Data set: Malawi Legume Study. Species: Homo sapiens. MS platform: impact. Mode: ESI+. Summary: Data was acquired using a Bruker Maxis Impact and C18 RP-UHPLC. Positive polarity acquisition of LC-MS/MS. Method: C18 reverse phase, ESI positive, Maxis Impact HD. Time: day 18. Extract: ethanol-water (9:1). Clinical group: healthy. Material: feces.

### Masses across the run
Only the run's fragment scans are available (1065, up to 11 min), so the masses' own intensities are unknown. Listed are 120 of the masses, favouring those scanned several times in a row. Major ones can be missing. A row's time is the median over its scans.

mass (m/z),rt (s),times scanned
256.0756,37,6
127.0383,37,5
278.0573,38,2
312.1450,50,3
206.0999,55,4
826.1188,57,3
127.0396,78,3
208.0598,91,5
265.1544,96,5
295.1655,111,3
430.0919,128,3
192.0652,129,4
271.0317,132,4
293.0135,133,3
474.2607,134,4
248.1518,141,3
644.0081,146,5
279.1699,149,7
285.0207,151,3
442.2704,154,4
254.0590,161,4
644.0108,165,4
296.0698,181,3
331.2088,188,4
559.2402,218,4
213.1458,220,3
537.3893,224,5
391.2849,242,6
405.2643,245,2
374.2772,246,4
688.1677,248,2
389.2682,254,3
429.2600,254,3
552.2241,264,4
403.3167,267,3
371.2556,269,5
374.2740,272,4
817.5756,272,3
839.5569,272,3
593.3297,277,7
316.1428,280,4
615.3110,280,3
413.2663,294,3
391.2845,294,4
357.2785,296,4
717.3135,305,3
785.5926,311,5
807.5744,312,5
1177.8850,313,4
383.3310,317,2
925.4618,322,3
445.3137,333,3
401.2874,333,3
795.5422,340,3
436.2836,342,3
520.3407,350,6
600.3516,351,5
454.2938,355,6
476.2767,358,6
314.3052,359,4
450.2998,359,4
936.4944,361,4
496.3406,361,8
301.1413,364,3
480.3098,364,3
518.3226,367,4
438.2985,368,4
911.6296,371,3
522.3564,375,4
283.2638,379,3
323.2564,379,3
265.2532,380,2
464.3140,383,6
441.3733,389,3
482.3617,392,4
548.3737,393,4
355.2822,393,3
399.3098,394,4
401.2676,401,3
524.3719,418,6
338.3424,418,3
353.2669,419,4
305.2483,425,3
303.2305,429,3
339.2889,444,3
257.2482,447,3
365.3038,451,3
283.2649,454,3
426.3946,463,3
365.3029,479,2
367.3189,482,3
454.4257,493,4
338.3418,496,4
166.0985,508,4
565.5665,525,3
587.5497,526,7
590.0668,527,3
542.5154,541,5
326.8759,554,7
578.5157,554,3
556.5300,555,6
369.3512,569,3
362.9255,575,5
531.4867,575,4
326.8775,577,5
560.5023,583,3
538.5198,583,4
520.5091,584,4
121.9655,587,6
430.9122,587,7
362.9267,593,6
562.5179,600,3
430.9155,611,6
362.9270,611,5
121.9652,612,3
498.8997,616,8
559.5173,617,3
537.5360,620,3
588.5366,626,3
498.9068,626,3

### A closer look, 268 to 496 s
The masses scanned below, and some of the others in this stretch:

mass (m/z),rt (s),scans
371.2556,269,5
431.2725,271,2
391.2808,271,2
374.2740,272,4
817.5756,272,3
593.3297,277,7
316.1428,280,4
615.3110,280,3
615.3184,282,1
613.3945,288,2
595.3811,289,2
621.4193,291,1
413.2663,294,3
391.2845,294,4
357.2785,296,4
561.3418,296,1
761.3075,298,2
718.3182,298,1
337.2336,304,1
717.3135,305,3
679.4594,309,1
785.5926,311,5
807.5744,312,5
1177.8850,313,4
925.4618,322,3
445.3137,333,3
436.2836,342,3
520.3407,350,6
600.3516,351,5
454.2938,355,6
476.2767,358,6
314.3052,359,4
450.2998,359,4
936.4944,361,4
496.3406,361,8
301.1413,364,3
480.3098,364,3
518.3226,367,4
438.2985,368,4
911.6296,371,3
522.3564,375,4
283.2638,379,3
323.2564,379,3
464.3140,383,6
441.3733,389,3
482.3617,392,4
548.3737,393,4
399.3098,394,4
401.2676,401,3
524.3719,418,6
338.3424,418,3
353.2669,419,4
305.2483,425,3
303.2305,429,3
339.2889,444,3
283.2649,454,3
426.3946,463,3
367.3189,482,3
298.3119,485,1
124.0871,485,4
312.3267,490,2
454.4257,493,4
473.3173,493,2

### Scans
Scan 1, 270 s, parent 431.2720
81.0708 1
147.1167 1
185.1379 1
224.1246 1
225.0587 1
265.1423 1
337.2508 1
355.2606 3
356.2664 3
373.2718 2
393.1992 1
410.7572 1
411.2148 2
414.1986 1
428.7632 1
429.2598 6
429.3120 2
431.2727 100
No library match. Formula: undetermined. Small ions: 147.1167 C11H15+, 81.0708 C6H9+.

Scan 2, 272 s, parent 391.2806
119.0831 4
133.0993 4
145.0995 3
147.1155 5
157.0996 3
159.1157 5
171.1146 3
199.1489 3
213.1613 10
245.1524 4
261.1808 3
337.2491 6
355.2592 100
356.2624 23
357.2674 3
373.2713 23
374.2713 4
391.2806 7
Tentative composition C22H40NaO4+. This scan alone may not settle the call. Confidence 0.69.
Annotated peaks: 391.2806 C22H40NaO4+ (precursor); 373.2713 C22H38NaO3+

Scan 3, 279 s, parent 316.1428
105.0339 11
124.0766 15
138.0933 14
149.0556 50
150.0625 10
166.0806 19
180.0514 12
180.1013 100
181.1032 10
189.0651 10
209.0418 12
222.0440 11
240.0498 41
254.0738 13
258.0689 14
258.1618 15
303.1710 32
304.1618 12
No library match. Formula: undetermined. Small ions: 124.0766 C7H10NO+.

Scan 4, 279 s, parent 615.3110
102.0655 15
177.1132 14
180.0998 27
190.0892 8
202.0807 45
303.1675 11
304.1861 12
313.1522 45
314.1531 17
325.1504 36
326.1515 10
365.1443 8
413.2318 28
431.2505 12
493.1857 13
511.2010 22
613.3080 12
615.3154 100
Tentatively Urobilinogen, CCC1=C(C)C(Cc2[nH]c(Cc3[nH]c(CC4NC(=O)C(C)=C4CC)c(C)c3CCC(=O)O)c(CCC(=O)O)c2C)NC1=O (C33H44N4O6, [M+Na]+). Confidence 0.58.
Possible structures for C33H44N4O6 [M+Na]+ (probability): 0.58 Urobilinogen, CCC1=C(C)C(Cc2[nH]c(Cc3[nH]c(CC4NC(=O)C(C)=C4CC)c(C)c3CCC(=O)O)c(CCC(=O)O)c2C)NC1=O; 0.07 CCC1=C(C)C(Cc2[nH]c(Cc3[nH]c(CC4NC(=O)C(CC)=C4C)c(C)c3CCC(=O)O)c(CCC(=O)O)c2C)NC1=O; 0.35 none of these
Annotated peaks: 202.0807 C5H13N3NaO4+; 180.0998 C8H15NNaO2+; 102.0655 C3H8N3O+

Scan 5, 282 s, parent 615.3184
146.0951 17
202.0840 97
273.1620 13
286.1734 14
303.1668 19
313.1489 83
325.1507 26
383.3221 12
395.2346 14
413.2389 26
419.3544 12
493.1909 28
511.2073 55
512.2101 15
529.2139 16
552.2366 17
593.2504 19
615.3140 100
Likely formula C33H44N4O6 ([M+Na]+, ion C33H44N4NaO6+). This scan alone may not settle the call. Confidence 0.70.
Possible structures for C33H44N4O6 [M+Na]+ (probability): 0.29 Urobilinogen, CCC1=C(C)C(Cc2[nH]c(Cc3[nH]c(CC4NC(=O)C(C)=C4CC)c(C)c3CCC(=O)O)c(CCC(=O)O)c2C)NC1=O; 0.71 none of these
Annotated peaks: 615.3140 C33H44N4NaO6+ (precursor); 511.2073 C30H32NaO6+; 286.1734 C11H25N3NaO4+; 146.0951 C8H13NNa+

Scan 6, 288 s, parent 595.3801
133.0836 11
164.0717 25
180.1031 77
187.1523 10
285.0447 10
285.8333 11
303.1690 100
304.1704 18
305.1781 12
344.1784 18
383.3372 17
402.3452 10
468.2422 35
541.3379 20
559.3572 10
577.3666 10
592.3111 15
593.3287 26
Tentative composition C33H55O9+. This scan alone may not settle the call. Much of the strong signal is not assigned to this ion.

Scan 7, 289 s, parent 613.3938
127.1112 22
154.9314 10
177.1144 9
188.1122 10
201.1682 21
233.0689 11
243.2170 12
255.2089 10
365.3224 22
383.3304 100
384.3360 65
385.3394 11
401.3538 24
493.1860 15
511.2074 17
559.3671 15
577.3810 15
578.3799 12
Likely formula C33H56O10 ([M+H]+, ion C33H57O10+). This scan alone may not settle the call. Confidence 0.73.
Possible structures for C33H56O10 [M+H]+ (probability): 0.18 cholestane-3,7,12,25-tetrol-3-glucuronide, CC(CCCC(C)(C)O)C1CCC2C3C(O)CC4CC(OC5OC(C(=O)O)C(O)C(O)C5O)CCC4(C)C3CC(O)C12C; 0.03 CC(CO)CCCC(C)C1CCC2C3C(O)CC4CC(OC5OC(C(=O)O)C(O)C(O)C5O)CCC4(C)C3CC(O)C12C (in silico); 0.79 none of these
Annotated peaks: 559.3671 C33H51O7+; 383.3304 C27H43O+; 255.2089 C19H27+; 127.1112 C8H15O+

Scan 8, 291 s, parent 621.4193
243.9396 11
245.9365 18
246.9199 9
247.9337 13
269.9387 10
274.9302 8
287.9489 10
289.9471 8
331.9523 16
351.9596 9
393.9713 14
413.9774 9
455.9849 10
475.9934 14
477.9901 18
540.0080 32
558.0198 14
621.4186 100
Ion formula C30H62NaO11+; adduct and structure open. This ion alone may not settle the call. Much of the strong signal is not assigned to this ion.

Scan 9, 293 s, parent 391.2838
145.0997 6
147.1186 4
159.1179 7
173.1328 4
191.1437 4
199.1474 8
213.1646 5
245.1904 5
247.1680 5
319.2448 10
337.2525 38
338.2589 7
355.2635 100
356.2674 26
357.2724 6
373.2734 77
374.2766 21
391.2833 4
Tentatively 12-Ketolithocholic acid, CC(CCC(=O)O)C1CCC2C3CCC4CC(O)CCC4(C)C3CC(=O)C12C (C24H38O4, [M+H]+). Confidence 0.57. Class: Steroids and steroid derivatives.
Possible structures for C24H38O4 [M+H]+ (probability): 0.57 12-Ketolithocholic acid, CC(CCC(=O)O)C1CCC2C3CCC4CC(O)CCC4(C)C3CC(=O)C12C; 0.07 CC(CCC(=O)O)C1CCC2C3CCC4CCCCC4(C)C3C(=O)C(O)C12C; 0.04 3beta-Hydroxy-11-oxo-5beta-cholan-24-oic Acid, CC(CCC(=O)O)C1CCC2C3CCC4CC(O)CCC4(C)C3C(=O)CC12C; 0.04 3a,7k-chenodeoxy-cholic-acid, CC(CCC(=O)O)C1CCC2C3C(=O)CC4CC(O)CCC4(C)C3CCC12C; 0.04 7beta-Hydroxy-12-oxo-5beta-cholan-24-oic Acid, CC(CCC(=O)O)C1CCC2C3C(O)CC4CCCCC4(C)C3CC(=O)C12C; 0.24 none of these
Annotated peaks: 391.2833 C24H39O4+ (precursor); 373.2734 C24H37O3+; 355.2635 C24H35O2+; 337.2525 C24H33O+; 319.2448 C24H31+; 247.1680 C16H23O2+; 245.1904 C17H25O+; 213.1646 C16H21+; 199.1474 C15H19+; 191.1437 C13H19O+; 173.1328 C13H17+; 159.1179 C12H15+

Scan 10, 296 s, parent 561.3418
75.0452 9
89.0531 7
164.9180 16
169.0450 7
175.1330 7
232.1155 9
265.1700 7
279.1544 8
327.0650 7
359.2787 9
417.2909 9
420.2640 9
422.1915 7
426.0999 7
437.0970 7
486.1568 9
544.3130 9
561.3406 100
Tentative composition C30H50NaO8+. This ion alone may not settle the call.

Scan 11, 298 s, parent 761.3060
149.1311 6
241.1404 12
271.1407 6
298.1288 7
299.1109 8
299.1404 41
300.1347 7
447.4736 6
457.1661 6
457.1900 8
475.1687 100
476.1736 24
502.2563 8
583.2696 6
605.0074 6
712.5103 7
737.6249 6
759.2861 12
Likely formula C39H44N4O12 ([M+H]+, ion C39H45N4O12+). This scan alone may not settle the call. Confidence 0.74.
Possible structures for C39H44N4O12 [M+H]+ (probability): 0.25 Bilirubin glucuronide, C=CC1=C(C)C(=Cc2[nH]c(Cc3[nH]c(C=C4NC(=O)C(C)=C4C=C)c(C)c3CCC(=O)O)c(CCC(=O)OC3OC(C(=O)O)C(O)C(O)C3O)c2C)NC1=O; 0.11 mono(glucosyluronic acid)bilirubin, C=CC1=C(C)C(=Cc2[nH]c(Cc3[nH]c(C=C4NC(=O)C(C)=C4C=C)c(C)c3CCC(=O)OC3OC(C(=O)O)C(O)C(O)C3O)c(CCC(=O)O)c2C)NC1=O; 0.05 C=CC1=C(C)C(=Cc2[nH]c(Cc3[nH]c(C=C4NC(=O)C(C)=C4C=C)c(C)c3CCC(=O)O)c(CCC(=O)OC3C(O)OC(C(=O)O)C(O)C3O)c2C)NC1=O; 0.03 C=CC1=C(C)C(=Cc2[nH]c(Cc3[nH]c(C=C4NC(=O)C(C)=C4C=C)c(C)c3CCC(=O)OC3C(O)C(O)OC(C(=O)O)C3O)c(CCC(=O)O)c2C)NC1=O; 0.03 C=CC1=C(C)C(=CC2=NC(Cc3[nH]c(C=C4NC(=O)C(C)=C4C=C)c(C)c3CCC(=O)OC3OC(C(=O)O)C(O)C(O)C3O)C(CCC(=O)O)=C2C)NC1=O; 0.53 none of these
Annotated peaks: 457.1661 C28H25O6+; 300.1347 C16H18N3O3+; 299.1404 C17H19N2O3+; 298.1288 C14H20NO6+; 241.1404 C8H21N2O6+

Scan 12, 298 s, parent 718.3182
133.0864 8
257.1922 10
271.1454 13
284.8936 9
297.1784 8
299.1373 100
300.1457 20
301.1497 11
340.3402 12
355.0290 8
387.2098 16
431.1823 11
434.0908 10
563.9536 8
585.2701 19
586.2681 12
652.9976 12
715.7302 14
Tentative composition C38H45N4O10+. What was isolated is the M+1 isotope of that ion. Confidence 0.60.

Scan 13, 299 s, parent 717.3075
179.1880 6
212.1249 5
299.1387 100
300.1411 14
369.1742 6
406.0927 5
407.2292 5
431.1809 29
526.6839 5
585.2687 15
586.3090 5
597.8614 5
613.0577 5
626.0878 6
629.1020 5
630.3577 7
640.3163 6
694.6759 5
Tentative composition C38H45N4O10+. This scan alone may not settle the call. Confidence 0.71.
Possible structures for C38H44N4O10 [M+H]+ (probability): 0.25 C=CC1=C(C)C(=Cc2[nH]c(Cc3[nH]c(C=C4NC(=O)C(C)=C4C=C)c(C)c3CCC(=O)O)c(CCC(=O)OC3OCC(O)C(O)C3O)c2C)NC1=O; 0.75 none of these
Annotated peaks: 406.0927 C22H16NO7+; 299.1387 C17H19N2O3+; 212.1249 C6H18N3O5+

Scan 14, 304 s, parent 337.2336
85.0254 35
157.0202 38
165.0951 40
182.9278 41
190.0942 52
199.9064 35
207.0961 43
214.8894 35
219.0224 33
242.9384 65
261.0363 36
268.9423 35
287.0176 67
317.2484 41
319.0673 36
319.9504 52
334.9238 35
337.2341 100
Tentative composition C18H34NaO4+. This ion alone may not settle the call.

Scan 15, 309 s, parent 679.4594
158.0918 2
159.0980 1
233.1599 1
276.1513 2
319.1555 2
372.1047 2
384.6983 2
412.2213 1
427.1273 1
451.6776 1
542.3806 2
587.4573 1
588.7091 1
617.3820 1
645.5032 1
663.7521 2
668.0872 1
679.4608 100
Tentative composition C33H68NaO12+. This ion alone may not settle the call.

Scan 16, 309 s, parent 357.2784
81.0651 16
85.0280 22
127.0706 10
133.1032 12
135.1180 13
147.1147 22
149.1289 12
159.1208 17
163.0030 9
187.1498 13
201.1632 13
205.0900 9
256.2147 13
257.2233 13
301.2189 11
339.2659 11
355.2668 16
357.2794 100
Tentative composition C24H37O2+.

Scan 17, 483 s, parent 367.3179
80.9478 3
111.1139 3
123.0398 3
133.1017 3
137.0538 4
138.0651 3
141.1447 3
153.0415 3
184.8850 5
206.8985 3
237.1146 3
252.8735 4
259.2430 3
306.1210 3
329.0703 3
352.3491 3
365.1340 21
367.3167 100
Tentative composition C21H44NaO3+. This scan alone may not settle the call.

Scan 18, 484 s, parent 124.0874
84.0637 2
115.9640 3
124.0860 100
Tentative composition C6H10N3+. This scan alone may not settle the call.

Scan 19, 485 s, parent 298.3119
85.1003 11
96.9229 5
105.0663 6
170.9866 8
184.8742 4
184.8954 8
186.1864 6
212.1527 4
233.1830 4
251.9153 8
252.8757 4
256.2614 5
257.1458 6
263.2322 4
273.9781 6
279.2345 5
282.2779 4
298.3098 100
Tentative composition C19H40NO+.

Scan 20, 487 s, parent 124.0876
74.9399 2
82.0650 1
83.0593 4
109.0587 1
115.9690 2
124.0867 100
Ion formula C6H10N3+; adduct and structure open.

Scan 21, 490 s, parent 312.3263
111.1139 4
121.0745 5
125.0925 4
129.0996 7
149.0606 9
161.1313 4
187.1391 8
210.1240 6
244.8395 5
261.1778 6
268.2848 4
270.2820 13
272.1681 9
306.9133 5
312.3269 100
Tentative composition C20H42NO+.

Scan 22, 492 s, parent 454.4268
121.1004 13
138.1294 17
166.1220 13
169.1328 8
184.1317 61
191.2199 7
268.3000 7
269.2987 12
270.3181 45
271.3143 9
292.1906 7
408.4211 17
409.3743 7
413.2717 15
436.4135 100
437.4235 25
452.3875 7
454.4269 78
Ion formula C28H56NO3+; adduct and structure open. This scan alone may not settle the call. Confidence 0.94.
Annotated peaks: 454.4269 C28H56NO3+ (precursor); 436.4135 C28H54NO2+; 408.4211 C27H54NO+; 268.3000 C18H38N+; 166.1220 C10H16NO+; 121.1004 C9H13+

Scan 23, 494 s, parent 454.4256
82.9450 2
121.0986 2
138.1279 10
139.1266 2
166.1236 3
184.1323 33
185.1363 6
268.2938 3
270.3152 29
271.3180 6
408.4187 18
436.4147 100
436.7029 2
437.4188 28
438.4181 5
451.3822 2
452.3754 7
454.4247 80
[M+H]+ of C28H55NO3; a weak lead is 10-(octadecylamino)-10-oxodecanoic acid, CCCCCCCCCCCCCCCCCCNC(=O)CCCCCCCCC(=O)O or something close to it. Confidence 0.66.
Annotated peaks: 454.4247 C28H56NO3+ (precursor); 436.4147 C28H54NO2+; 408.4187 C27H54NO+; 270.3152 C18H40N+; 184.1323 C10H18NO2+; 138.1279 C9H16N+

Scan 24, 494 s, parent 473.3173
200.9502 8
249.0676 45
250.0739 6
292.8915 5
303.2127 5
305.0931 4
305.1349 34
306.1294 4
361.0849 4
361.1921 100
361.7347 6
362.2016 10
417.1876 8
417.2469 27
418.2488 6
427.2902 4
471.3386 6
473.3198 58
Likely formula C29H45O3P ([M+H]+, ion C29H46O3P+). This scan alone may not settle the call. Confidence 0.88.
Possible structures for C29H45O3P [M+H]+ (probability): 0.22 CC(C)(C)c1ccc(OP(C)(=O)Oc2ccc(C(C)(C)C)cc2C(C)(C)C)c(C(C)(C)C)c1; 0.12 bis(2,4-ditert-butylphenyl) methyl phosphite, COP(Oc1ccc(C(C)(C)C)cc1C(C)(C)C)Oc1ccc(C(C)(C)C)cc1C(C)(C)C; 0.10 Cc1cc(C(C)(C)C)c(OP(O)Oc2ccc(C(C)(C)C)cc2C(C)(C)C)c(C(C)(C)C)c1; 0.56 none of these
Annotated peaks: 473.3198 C29H46O3P+ (precursor); 361.1921 C21H30O3P+; 249.0676 C13H14O3P+

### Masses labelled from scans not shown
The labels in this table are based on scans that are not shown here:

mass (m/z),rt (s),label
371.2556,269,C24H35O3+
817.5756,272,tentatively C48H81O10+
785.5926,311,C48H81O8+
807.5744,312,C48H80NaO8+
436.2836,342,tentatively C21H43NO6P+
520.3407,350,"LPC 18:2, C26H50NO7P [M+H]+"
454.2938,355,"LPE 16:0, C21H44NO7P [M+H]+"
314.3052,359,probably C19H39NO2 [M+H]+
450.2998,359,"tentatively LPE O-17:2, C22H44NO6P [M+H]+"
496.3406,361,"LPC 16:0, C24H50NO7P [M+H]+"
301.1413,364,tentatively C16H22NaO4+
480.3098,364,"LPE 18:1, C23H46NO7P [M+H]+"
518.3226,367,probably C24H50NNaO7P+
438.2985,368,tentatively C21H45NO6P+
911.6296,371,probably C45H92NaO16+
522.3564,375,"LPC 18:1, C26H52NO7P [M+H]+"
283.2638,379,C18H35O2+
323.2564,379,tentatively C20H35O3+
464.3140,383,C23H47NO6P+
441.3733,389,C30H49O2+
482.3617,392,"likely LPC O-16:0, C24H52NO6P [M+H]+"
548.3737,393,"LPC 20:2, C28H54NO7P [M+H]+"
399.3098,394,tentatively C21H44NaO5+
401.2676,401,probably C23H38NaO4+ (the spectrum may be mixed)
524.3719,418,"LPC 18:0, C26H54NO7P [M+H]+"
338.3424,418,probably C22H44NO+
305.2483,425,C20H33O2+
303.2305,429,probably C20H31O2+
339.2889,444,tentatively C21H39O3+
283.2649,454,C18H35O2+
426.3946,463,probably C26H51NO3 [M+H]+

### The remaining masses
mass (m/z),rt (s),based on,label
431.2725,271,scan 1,unlabelled
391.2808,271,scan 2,tentatively C22H40NaO4+
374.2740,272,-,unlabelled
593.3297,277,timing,probably [M+H]+ of the molecule that gives 615.3110 (tentatively Urobilinogen)
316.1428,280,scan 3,unlabelled
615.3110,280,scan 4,"tentatively Urobilinogen, C33H44N4O6 [M+Na]+"
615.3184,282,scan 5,probably C33H44N4O6 [M+Na]+
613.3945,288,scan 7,probably C33H56O10 [M+H]+
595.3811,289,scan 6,tentatively C33H55O9+ (the spectrum may be mixed)
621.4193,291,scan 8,probably C30H62NaO11+ (the spectrum may be mixed)
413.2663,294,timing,probably [M+Na]+ of the molecule that gives 391.2845 (tentatively 12-Ketolithocholic acid)
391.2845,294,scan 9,"tentatively 12-Ketolithocholic acid, C24H38O4 [M+H]+"
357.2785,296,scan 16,tentatively C24H37O2+
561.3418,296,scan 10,tentatively C30H50NaO8+
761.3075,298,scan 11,probably C39H44N4O12 [M+H]+
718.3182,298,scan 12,perhaps an isotope peak of C38H45N4O10+
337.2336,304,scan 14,tentatively C18H34NaO4+
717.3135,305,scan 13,tentatively C38H45N4O10+
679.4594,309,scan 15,tentatively C33H68NaO12+
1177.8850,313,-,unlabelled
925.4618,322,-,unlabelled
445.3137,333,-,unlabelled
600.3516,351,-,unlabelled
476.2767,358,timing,probably [M+Na]+ of the molecule that gives 454.2938 (LPE 16:0)
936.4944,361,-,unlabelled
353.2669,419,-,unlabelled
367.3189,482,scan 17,tentatively C21H44NaO3+
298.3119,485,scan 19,tentatively C19H40NO+
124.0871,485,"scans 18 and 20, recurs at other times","tentatively C6H10N3+ (perhaps background, or a peak's tail)"
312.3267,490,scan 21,tentatively C20H42NO+
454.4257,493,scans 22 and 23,"tentatively 10-(octadecylamino)-10-oxodecanoic acid or an isomer, C28H55NO3 [M+H]+, usually a lab contaminant"
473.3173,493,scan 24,probably C29H45O3P [M+H]+

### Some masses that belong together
- At 280 s, 2 masses probably come from one molecule, tentatively Urobilinogen (C33H44N4O6): 615.3110 [M+Na]+ and 593.3297 [M+H]+.
- At 294 s, 2 masses probably come from one molecule, tentatively 12-Ketolithocholic acid (C24H38O4): 391.2845 [M+H]+ and 413.2663 [M+Na]+.
- At 355 s, 2 masses probably come from one molecule, LPE 16:0 (C21H44NO7P): 454.2938 [M+H]+ and 476.2767 [M+Na]+.